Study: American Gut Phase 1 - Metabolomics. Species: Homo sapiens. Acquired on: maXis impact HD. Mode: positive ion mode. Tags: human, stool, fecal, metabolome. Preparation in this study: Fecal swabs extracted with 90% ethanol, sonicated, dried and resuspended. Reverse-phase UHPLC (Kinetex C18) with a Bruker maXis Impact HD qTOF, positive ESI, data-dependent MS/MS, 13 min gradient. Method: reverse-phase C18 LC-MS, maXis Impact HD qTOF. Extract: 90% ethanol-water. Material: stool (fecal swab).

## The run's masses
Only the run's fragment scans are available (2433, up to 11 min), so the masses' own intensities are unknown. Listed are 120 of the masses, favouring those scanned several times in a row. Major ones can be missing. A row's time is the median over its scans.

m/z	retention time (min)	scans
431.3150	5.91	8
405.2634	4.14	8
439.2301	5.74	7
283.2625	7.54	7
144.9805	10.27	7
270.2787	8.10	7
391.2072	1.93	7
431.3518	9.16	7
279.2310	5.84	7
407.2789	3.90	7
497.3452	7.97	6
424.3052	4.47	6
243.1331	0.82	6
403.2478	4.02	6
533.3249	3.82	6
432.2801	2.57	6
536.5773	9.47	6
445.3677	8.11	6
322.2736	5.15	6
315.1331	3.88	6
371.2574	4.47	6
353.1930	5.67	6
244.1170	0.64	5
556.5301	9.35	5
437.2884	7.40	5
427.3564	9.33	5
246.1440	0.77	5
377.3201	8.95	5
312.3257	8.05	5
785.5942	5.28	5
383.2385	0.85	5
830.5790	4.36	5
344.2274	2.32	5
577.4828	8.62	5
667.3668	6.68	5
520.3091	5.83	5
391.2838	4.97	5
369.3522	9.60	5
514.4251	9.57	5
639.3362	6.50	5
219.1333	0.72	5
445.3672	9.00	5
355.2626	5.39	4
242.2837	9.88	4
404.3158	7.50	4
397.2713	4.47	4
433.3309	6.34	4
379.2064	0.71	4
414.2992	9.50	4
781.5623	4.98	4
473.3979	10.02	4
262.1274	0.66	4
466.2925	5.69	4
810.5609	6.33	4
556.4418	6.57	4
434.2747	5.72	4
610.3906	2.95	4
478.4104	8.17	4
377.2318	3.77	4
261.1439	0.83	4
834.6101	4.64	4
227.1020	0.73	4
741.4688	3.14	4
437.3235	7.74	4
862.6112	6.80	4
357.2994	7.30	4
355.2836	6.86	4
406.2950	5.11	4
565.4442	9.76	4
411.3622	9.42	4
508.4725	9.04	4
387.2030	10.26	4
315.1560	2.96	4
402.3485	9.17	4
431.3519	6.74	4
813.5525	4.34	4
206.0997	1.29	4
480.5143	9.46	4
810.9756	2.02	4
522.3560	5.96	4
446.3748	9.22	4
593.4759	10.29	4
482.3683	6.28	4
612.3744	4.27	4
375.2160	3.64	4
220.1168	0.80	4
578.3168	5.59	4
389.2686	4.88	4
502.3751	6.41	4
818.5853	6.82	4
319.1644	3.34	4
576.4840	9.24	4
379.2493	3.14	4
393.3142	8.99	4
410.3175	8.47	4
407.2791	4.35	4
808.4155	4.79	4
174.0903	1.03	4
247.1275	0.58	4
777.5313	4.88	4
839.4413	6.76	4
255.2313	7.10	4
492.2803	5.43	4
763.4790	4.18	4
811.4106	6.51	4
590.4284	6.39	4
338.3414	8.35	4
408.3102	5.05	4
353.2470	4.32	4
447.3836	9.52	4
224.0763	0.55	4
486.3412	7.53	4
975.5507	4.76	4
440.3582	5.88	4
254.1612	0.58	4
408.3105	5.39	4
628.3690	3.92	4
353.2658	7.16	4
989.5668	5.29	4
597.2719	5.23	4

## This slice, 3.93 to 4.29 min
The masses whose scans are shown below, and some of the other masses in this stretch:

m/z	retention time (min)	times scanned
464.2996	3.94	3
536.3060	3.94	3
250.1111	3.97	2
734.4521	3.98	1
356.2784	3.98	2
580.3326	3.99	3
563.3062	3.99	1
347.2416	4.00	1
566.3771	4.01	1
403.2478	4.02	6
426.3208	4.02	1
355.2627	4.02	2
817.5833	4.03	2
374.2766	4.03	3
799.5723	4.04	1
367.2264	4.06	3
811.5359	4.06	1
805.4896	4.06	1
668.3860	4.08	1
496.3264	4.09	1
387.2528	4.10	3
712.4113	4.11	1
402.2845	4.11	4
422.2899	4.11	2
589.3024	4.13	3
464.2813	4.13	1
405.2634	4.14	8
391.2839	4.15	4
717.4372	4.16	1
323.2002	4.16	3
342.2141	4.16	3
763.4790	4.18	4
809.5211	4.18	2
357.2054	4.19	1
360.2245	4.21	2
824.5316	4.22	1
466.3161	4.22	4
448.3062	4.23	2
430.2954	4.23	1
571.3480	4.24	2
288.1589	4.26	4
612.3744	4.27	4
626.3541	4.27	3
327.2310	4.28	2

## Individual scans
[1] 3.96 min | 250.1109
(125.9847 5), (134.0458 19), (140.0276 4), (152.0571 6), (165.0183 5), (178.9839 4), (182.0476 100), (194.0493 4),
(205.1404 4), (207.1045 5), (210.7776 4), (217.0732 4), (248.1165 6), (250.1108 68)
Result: [M+H]+ of C11H15N5S; best candidate, uncertain: N-(3-methylbut-2-enyl)-2-methylsulfanyl-7H-purin-6-amine, CSc1nc(NCC=C(C)C)c2[nH]cnc2n1. A better scan would help confirm this.
Ranked candidates for C11H15N5S [M+H]+: N-(3-methylbut-2-enyl)-2-methylsulfanyl-7H-purin-6-amine, CSc1nc(NCC=C(C)C)c2[nH]cnc2n1, p=0.53; other, p=0.47
Fragment ions: 250.1108: precursor; 182.0476: C6H8N5S+ (C5H8 lost); 140.0276: C5H6N3S+; 134.0458: C5H4N5+

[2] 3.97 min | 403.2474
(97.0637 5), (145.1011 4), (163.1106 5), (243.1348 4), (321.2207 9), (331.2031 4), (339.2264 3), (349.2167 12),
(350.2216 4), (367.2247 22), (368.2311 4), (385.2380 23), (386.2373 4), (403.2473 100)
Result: Likely formula C24H34O5 ([M+H]+, ion C24H35O5+). Class: Steroids and steroid derivatives.
Ranked candidates for C24H34O5 [M+H]+: 7alpha-Hydroxy-3,12-dioxochol-4-en-24-oic Acid, CC(CCC(=O)O)C1CCC2C3C(O)CC4=CC(=O)CCC4(C)C3CC(=O)C12C, p=0.19; other, p=0.81
Fragment ions: 403.2473: precursor; 368.2311: C24H32O3+•; 367.2247: C24H31O3+ (2 H2O lost); 331.2031: C24H27O+; 321.2207: C23H29O+; 243.1348: C16H19O2+; 163.1106: C11H15O+; 145.1011: C11H13+; 97.0637: C6H9O+

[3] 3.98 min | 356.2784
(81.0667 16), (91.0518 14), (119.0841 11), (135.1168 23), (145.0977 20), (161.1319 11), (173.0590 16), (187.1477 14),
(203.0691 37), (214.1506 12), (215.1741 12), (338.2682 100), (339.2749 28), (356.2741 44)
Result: Ion formula C20H38NO4+; adduct and structure open.
Fragment ions: 356.2741: precursor; 338.2682: C20H36NO3+ (H2O lost); 187.1477: C14H19+; 161.1319: C12H17+; 135.1168: C10H15+; 119.0841: C9H11+

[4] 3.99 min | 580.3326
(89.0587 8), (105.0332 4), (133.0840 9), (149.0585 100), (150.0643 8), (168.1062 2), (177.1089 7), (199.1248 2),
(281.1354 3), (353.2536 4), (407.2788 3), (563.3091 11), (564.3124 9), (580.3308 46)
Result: [M+NH4]+ of C27H46O12; best candidate, uncertain: O=C(OCCOCCOCCOCCOCCOCCOCCOCCOCCOCCO)c1ccccc1. Class: Benzene and substituted derivatives.
Ranked candidates for C27H46O12 [M+NH4]+: O=C(OCCOCCOCCOCCOCCOCCOCCOCCOCCOCCO)c1ccccc1, p=0.67; other, p=0.33
Fragment ions: 580.3308: precursor; 149.0585: C9H9O2+; 133.0840: C6H13O3+; 89.0587: C4H9O2+

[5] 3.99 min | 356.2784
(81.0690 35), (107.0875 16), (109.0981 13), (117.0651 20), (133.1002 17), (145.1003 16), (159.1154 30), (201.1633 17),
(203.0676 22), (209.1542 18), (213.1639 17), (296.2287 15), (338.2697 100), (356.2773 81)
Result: Ion formula probably C20H38NO4+.

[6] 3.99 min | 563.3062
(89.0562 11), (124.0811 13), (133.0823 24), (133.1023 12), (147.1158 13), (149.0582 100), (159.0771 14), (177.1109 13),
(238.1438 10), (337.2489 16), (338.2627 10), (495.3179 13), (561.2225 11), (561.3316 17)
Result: Appears at about the same time as scan 4, and the two masses fit one molecule, C27H46O12, as [M+NH4]+ there and [M+H]+ here. That would make the ion C27H47O12+.
Fragment ions: 337.2489: C24H33O+; 177.1109: C8H17O4+; 149.0582: C9H9O2+; 147.1158: C11H15+

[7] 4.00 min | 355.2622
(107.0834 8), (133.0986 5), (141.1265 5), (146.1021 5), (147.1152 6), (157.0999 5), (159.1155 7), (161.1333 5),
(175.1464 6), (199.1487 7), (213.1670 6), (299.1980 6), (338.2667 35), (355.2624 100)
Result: Ion formula probably C24H35O2+. May be an in-source fragment.

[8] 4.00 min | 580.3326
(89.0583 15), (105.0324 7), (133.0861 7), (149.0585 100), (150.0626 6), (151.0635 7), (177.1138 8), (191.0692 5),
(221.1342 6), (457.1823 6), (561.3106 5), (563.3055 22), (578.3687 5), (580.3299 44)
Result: [M+NH4]+ of C27H46O12; best candidate, uncertain: O=C(OCCOCCOCCOCCOCCOCCOCCOCCOCCOCCO)c1ccccc1. Class: Benzene and substituted derivatives. A better scan would help confirm this.
Ranked candidates for C27H46O12 [M+NH4]+: O=C(OCCOCCOCCOCCOCCOCCOCCOCCOCCOCCO)c1ccccc1, p=0.66; other, p=0.34
Fragment ions: 580.3299: precursor; 563.3055: C27H47O12+ (NH3 lost); 191.0692: C11H11O3+; 149.0585: C9H9O2+; 133.0861: C6H13O3+; 105.0324: C7H5O+; 89.0583: C4H9O2+

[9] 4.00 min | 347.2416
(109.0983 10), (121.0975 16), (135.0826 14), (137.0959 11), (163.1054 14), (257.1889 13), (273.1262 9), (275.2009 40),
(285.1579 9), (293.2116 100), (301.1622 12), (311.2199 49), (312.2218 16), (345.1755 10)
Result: Likely formula C18H34O6 ([M+H]+, ion C18H35O6+).

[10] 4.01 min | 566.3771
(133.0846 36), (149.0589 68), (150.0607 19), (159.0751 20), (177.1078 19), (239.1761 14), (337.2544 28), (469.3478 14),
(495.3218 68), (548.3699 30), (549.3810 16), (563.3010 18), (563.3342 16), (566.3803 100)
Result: Fragments with one fitting formula: 159.0751 C6H11N2O3+.

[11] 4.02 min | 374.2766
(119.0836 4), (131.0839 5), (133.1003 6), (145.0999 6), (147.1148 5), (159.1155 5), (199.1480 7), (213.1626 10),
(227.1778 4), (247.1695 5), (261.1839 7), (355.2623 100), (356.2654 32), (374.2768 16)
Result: Fragments with one fitting formula: 159.1155 C12H15+, 145.0999 C11H13+, 133.1003 C10H13+.

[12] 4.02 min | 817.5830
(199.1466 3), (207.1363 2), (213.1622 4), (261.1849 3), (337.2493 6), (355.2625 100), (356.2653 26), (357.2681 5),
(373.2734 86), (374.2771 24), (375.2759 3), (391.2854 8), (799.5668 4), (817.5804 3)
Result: Ion formula C48H81O10+; adduct and structure open. Class: Steroids and steroid derivatives.
Fragment ions: 817.5804: precursor; 799.5668: C48H79O9+ (H2O lost); 373.2734: C24H37O3+; 355.2625: C24H35O2+; 337.2493: C24H33O+

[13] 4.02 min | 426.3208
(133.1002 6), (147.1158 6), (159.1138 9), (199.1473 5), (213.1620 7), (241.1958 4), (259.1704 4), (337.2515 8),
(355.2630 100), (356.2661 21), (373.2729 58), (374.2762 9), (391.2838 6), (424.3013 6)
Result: Formula C24H40O5, ion [M+NH4]+. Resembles cholic acid (CC(CCC(=O)O)C1CCC2C3C(O)CC4CC(O)CCC4(C)C3CC(O)C12C) but not peak for peak; possibly an isomer. Compound class: Lipids and lipid-like molecules / Steroids and steroid derivatives.
Fragment ions: 391.2838: C24H39O4+ (H2O + NH3 lost); 373.2729: C24H37O3+ (2 H2O + NH3 lost); 355.2630: C24H35O2+; 337.2515: C24H33O+; 213.1620: C16H21+; 199.1473: C15H19+; 147.1158: C11H15+; 133.1002: C10H13+

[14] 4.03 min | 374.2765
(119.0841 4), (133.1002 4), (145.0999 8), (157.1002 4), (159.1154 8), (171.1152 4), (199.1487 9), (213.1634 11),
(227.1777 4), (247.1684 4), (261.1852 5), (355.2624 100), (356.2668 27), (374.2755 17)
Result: Fragments with one fitting formula: 159.1154 C12H15+, 145.0999 C11H13+.

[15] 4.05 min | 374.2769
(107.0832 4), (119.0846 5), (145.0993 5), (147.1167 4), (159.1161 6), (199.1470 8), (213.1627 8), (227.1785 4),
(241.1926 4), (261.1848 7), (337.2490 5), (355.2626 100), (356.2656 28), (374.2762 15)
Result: Fragments with one fitting formula: 159.1161 C12H15+, 119.0846 C9H11+.

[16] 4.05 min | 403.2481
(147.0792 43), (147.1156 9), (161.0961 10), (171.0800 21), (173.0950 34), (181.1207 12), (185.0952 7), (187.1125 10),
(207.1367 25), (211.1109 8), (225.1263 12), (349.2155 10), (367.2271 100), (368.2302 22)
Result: Ion formula C24H35O5+; adduct and structure open. Class: Steroids and steroid derivatives. May be an in-source fragment.
Fragment ions: 349.2155: C24H29O2+ (3 H2O lost); 225.1263: C16H17O+; 211.1109: C15H15O+; 207.1367: C13H19O2+; 185.0952: C13H13O+; 181.1207: C11H17O2+; 173.0950: C12H13O+; 171.0800: C12H11O+; 161.0961: C11H13O+; 147.1156: C11H15+; 147.0792: C10H11O+

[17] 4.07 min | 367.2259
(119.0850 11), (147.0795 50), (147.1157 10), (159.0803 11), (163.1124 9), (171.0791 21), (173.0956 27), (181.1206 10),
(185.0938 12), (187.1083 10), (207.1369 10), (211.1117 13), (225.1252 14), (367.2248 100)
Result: Comes out with scan 2, and the two masses fit one molecule, C24H34O5, as [M+H]+ there and [M+H-2H2O]+ here. The ion is then C24H31O3+.
Fragment ions: 367.2248: precursor; 225.1252: C16H17O+; 211.1117: C15H15O+; 207.1369: C13H19O2+; 185.0938: C13H13O+; 181.1206: C11H17O2+; 173.0956: C12H13O+; 171.0791: C12H11O+; 159.0803: C11H11O+; 147.1157: C11H15+; 147.0795: C10H11O+; 119.0850: C9H11+

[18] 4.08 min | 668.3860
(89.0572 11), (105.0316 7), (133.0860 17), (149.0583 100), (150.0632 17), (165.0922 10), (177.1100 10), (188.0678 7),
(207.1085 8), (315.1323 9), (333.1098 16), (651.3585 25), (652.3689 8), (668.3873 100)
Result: Mass differences fit NH3 to 651.3585. Tentative formulas, best first: C37H54N3O8+, score 0.13.

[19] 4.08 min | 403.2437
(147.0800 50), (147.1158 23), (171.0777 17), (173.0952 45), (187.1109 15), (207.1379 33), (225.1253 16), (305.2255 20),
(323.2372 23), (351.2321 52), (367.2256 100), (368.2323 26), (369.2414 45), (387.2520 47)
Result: Fragments with one fitting formula: 147.1158 C11H15+.

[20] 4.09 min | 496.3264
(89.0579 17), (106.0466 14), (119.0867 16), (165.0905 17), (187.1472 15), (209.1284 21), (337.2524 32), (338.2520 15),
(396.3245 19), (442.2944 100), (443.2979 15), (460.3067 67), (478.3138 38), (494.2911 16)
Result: [M+H]+ of C27H45NO7; probably Ser-CA, CC(CCC(=O)NC(CO)C(=O)O)C1CCC2C3C(O)CC4CC(O)CCC4(C)C3CC(O)C12C or a near isomer. Class: Steroids and steroid derivatives.
Fragment ions: 478.3138: C27H44NO6+ (H2O lost); 442.2944: C27H40NO4+ (3 H2O lost); 338.2520: C16H36NO6+; 337.2524: C24H33O+; 187.1472: C14H19+; 165.0905: C10H13O2+

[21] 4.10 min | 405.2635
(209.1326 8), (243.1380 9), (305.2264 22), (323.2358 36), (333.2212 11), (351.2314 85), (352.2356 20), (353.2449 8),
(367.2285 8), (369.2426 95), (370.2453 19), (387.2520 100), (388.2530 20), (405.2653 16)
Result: 3a-7,12-diketo-cholanic-acid, C24H36O5, [M+H]+, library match (level 2). SMILES CC(CCC(=O)O)C1CCC2C3C(=O)CC4CC(O)CCC4(C)C3CC(=O)C12C. Belongs to Lipids and lipid-like molecules > Steroids and steroid derivatives.
Fragment ions: 405.2653: precursor; 387.2520: C24H35O4+ (H2O lost); 369.2426: C24H33O3+ (2 H2O lost); 351.2314: C24H31O2+ (3 H2O lost); 333.2212: C24H29O+; 323.2358: C23H31O+; 305.2264: C23H29+; 243.1380: C16H19O2+

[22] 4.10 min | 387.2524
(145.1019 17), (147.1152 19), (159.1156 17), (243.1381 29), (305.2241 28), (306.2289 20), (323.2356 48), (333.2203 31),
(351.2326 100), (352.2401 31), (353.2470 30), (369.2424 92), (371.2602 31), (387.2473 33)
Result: Elutes with scan 21, and the two masses fit one molecule, C24H36O5, as [M+H]+ there and [M+H-H2O]+ here. So this ion is probably C24H35O4+.
Fragment ions: 387.2473: precursor; 369.2424: C24H33O3+ (H2O lost); 333.2203: C24H29O+ (3 H2O lost); 323.2356: C23H31O+ (CH2O2 + H2O lost); 305.2241: C23H29+; 243.1381: C16H19O2+; 159.1156: C12H15+; 147.1152: C11H15+

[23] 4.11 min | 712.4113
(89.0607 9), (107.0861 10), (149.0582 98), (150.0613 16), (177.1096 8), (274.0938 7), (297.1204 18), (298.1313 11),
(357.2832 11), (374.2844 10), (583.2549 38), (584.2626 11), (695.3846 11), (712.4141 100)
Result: Mass differences fit NH3 to 695.3846.

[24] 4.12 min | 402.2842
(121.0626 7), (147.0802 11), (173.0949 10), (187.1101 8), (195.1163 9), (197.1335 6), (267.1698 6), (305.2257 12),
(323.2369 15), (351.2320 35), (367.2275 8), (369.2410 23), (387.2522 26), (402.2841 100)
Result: Not annotated.

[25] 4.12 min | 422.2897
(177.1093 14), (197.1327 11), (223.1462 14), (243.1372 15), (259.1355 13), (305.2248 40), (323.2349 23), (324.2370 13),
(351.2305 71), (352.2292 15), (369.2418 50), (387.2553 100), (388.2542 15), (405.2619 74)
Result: Appears at about the same time as scan 21, and the two masses fit one molecule, C24H36O5, as [M+H]+ there and [M+NH4]+ here. So this ion is probably C24H40NO5+.
Fragment ions: 405.2619: C24H37O5+ (NH3 lost); 369.2418: C24H33O3+ (2 H2O + NH3 lost); 351.2305: C24H31O2+; 323.2349: C23H31O+; 305.2248: C23H29+; 223.1462: C17H19+

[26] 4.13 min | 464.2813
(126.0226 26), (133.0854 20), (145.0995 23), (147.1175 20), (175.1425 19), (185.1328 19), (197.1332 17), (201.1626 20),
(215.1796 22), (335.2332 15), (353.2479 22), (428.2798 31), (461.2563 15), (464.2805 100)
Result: Ion formula probably C26H42NO4S+. A better scan would help confirm this.

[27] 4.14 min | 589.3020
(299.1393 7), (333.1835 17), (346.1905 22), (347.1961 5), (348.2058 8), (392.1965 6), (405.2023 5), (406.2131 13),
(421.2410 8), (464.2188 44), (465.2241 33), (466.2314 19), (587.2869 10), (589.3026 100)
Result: Likely formula C33H40N4O6 ([M+H]+, ion C33H41N4O6+). Class: Tetrapyrroles and derivatives.
Ranked candidates for C33H40N4O6 [M+H]+: CC=C1C(=CC2=NC(=Cc3[nH]c(CC4NC(=O)C(CC)=C4C)c(C)c3CCC(=O)O)C(CCC(=O)O)=C2C)NC(=O)C1C (in silico), p=0.13; other, p=0.87
Fragment ions: 589.3026: precursor; 465.2241: C28H33O6+; 464.2188: C31H30NO3+; 421.2410: C21H33N4O5+; 406.2131: C29H28NO+; 405.2023: C26H29O4+; 348.2058: C22H26N3O+; 333.1835: C23H25O2+

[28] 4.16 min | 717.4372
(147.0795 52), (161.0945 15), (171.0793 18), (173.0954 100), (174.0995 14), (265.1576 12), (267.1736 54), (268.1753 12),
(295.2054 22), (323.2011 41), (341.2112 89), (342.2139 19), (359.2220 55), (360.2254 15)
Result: Ion formula probably C44H61O8+.
Fragment ions: 341.2112: C22H29O3+; 295.2054: C21H27O+; 267.1736: C19H23O+; 265.1576: C19H21O+; 173.0954: C12H13O+; 171.0793: C12H11O+; 161.0945: C11H13O+; 147.0795: C10H11O+

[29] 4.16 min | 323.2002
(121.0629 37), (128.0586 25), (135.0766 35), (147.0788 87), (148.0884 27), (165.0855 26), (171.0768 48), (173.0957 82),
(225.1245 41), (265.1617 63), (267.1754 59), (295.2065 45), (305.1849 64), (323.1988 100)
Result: Ion formula C22H27O2+; adduct and structure open. A better scan would help confirm this.

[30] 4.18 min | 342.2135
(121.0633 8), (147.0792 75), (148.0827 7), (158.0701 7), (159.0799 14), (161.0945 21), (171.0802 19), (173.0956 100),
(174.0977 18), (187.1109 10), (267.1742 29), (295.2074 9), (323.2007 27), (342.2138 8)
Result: Likely formula C22H28O3 ([M+H]+, ion C22H29O3+). The selected precursor is its M+1 isotope peak.

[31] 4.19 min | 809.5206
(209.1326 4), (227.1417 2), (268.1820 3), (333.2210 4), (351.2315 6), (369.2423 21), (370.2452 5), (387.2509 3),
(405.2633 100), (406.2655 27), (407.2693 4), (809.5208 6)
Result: Appears at about the same time as scan 21, and the two masses fit one molecule, C24H36O5, as [M+H]+ there and [2M+H]+ here. The ion is then C48H73O10+.
Fragment ions: 809.5208: precursor; 405.2633: C24H37O5+; 369.2423: C24H33O3+; 351.2315: C24H31O2+; 333.2210: C24H29O+

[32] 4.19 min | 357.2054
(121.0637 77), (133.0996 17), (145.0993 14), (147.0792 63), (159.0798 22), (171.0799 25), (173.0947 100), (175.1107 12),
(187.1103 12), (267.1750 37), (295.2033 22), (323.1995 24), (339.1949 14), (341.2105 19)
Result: Ion formula C22H29O4+; adduct and structure open. Class: Steroids and steroid derivatives.
Fragment ions: 339.1949: C22H27O3+ (H2O lost); 295.2033: C21H27O+ (CH2O3 lost); 187.1103: C13H15O+; 175.1107: C12H15O+; 173.0947: C12H13O+; 171.0799: C12H11O+; 159.0798: C11H11O+; 147.0792: C10H11O+; 145.0993: C11H13+; 133.0996: C10H13+; 121.0637: C8H9O+

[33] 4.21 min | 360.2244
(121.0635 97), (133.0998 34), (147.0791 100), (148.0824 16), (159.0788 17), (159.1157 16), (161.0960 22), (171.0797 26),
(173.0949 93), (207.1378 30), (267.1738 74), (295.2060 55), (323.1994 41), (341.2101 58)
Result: Fragments with one fitting formula: 159.1157 C12H15+, 133.0998 C10H13+.

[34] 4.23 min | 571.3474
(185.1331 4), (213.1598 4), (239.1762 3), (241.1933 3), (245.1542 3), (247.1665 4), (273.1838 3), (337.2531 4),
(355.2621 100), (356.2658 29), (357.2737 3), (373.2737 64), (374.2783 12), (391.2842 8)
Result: Ion formula C30H51O10+; adduct and structure open. Much of the strong signal is not assigned to this ion.

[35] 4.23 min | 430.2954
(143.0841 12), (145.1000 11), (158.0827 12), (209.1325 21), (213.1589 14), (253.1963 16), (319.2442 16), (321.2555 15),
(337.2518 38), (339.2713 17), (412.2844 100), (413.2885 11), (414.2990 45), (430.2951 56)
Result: [M+H-2H2O]+ of C26H43NO6; probably glycocholic acid, CC(CCC(=O)NCC(=O)O)C1CCC2C3C(O)CC4CC(O)CCC4(C)C3CC(O)C12C or a near isomer. Class: Steroids and steroid derivatives.
Ranked candidates for C26H43NO6 [M+H-2H2O]+: glycohyocholic acid, CC(CCC(=O)NCC(=O)O)C1CCC2C3C(O)C(O)C4CC(O)CCC4(C)C3CCC12C, p=0.08; glycocholic acid, CC(CCC(=O)NCC(=O)O)C1CCC2C3C(O)CC4CC(O)CCC4(C)C3CC(O)C12C, p=0.08; other, p=0.84
Fragment ions: 430.2951: precursor; 412.2844: C26H38NO3+ (H2O lost); 337.2518: C24H33O+ (C2H7NO3 lost); 321.2555: C24H33+; 209.1325: C16H17+; 145.1000: C11H13+; 143.0841: C11H11+

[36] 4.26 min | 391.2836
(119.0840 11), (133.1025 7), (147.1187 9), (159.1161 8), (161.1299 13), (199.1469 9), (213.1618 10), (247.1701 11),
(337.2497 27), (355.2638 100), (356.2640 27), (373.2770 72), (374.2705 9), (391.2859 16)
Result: Ion formula C24H39O4+; adduct and structure open. A better scan would help confirm this.

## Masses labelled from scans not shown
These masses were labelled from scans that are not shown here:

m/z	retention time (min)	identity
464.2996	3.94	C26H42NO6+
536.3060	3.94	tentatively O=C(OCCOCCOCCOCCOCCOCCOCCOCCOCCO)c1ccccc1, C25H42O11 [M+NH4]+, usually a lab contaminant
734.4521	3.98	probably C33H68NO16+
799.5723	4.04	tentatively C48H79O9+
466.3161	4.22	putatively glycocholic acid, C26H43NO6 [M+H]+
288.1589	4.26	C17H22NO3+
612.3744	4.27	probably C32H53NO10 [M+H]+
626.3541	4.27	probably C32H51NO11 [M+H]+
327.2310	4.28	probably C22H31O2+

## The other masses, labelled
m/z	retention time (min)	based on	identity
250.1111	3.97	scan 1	tentatively N-(3-methylbut-2-enyl)-2-methylsulfanyl-7H-purin-6-amine, C11H15N5S [M+H]+
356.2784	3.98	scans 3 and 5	C20H38NO4+
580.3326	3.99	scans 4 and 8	tentatively O=C(OCCOCCOCCOCCOCCOCCOCCOCCOCCOCCO)c1ccccc1, C27H46O12 [M+NH4]+, usually a lab contaminant
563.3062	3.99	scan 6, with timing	probably [M+H]+ of the molecule that gives 580.3326 (tentatively O=C(OCCOCCOCCOCCOCCOCCOCCOCCOCCOCCO)c1ccccc1), usually a lab contaminant
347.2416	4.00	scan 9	probably C18H34O6 [M+H]+
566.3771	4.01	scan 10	unlabelled
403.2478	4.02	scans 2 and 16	probably C24H34O5 [M+H]+
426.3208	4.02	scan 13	tentatively cholic acid or an isomer, C24H40O5 [M+NH4]+
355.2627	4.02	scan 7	tentatively C24H35O2+
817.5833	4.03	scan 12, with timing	probably [2M+H]+ of the molecule that gives 426.3208 (tentatively cholic acid or an isomer)
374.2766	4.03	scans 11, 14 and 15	unlabelled
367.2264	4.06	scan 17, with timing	probably [M+H-2H2O]+ of the molecule that gives 403.2478 (C24H34O5)
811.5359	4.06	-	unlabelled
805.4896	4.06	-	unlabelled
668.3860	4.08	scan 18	unlabelled
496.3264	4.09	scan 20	likely Ser-CA or an isomer, C27H45NO7 [M+H]+
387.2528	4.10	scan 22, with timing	probably [M+H-H2O]+ of the molecule that gives 405.2634 (putatively 3a-7,12-diketo-cholanic-acid)
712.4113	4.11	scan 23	unlabelled
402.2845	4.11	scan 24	unlabelled
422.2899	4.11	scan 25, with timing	probably [M+NH4]+ of the molecule that gives 405.2634 (putatively 3a-7,12-diketo-cholanic-acid)
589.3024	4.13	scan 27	probably C33H40N4O6 [M+H]+
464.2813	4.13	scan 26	tentatively C26H42NO4S+
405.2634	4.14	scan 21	putatively 3a-7,12-diketo-cholanic-acid, C24H36O5 [M+H]+
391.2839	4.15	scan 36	probably C24H39O4+
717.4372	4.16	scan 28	tentatively C44H61O8+
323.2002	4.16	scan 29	probably C22H27O2+
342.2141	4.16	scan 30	perhaps an isotope peak of C22H29O3+
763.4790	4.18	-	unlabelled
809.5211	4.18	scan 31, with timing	probably [2M+H]+ of the molecule that gives 405.2634 (putatively 3a-7,12-diketo-cholanic-acid)
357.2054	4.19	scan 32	C22H29O4+
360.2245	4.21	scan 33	unlabelled
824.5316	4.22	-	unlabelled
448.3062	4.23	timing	probably [M+H-H2O]+ of the molecule that gives 466.3161 (putatively glycocholic acid)
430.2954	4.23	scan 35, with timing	probably [M+H-2H2O]+ of the molecule that gives 466.3161 (putatively glycocholic acid)
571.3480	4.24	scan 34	probably C30H51O10+ (the spectrum may be mixed)

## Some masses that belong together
- At 3.99 min, 2 masses probably come from one molecule, tentatively O=C(OCCOCCOCCOCCOCCOCCOCCOCCOCCOCCO)c1ccccc1 (C27H46O12), usually a lab contaminant: 580.3326 [M+NH4]+ and 563.3062 [M+H]+.
- At 4.02 min, 2 masses probably come from one molecule, C24H34O5: 403.2478 [M+H]+ and 367.2264 [M+H-2H2O]+.
- At 4.02 min, 2 masses probably come from one molecule, tentatively cholic acid or an isomer (C24H40O5): 426.3208 [M+NH4]+ and 817.5833 [2M+H]+.
- At 4.14 min, 4 masses probably come from one molecule, putatively 3a-7,12-diketo-cholanic-acid (C24H36O5): 405.2634 [M+H]+, 422.2899 [M+NH4]+, 387.2528 [M+H-H2O]+ and 809.5211 [2M+H]+.
- At 4.22 min, 3 masses probably come from one molecule, putatively glycocholic acid (C26H43NO6): 466.3161 [M+H]+, 448.3062 [M+H-H2O]+ and 430.2954 [M+H-2H2O]+.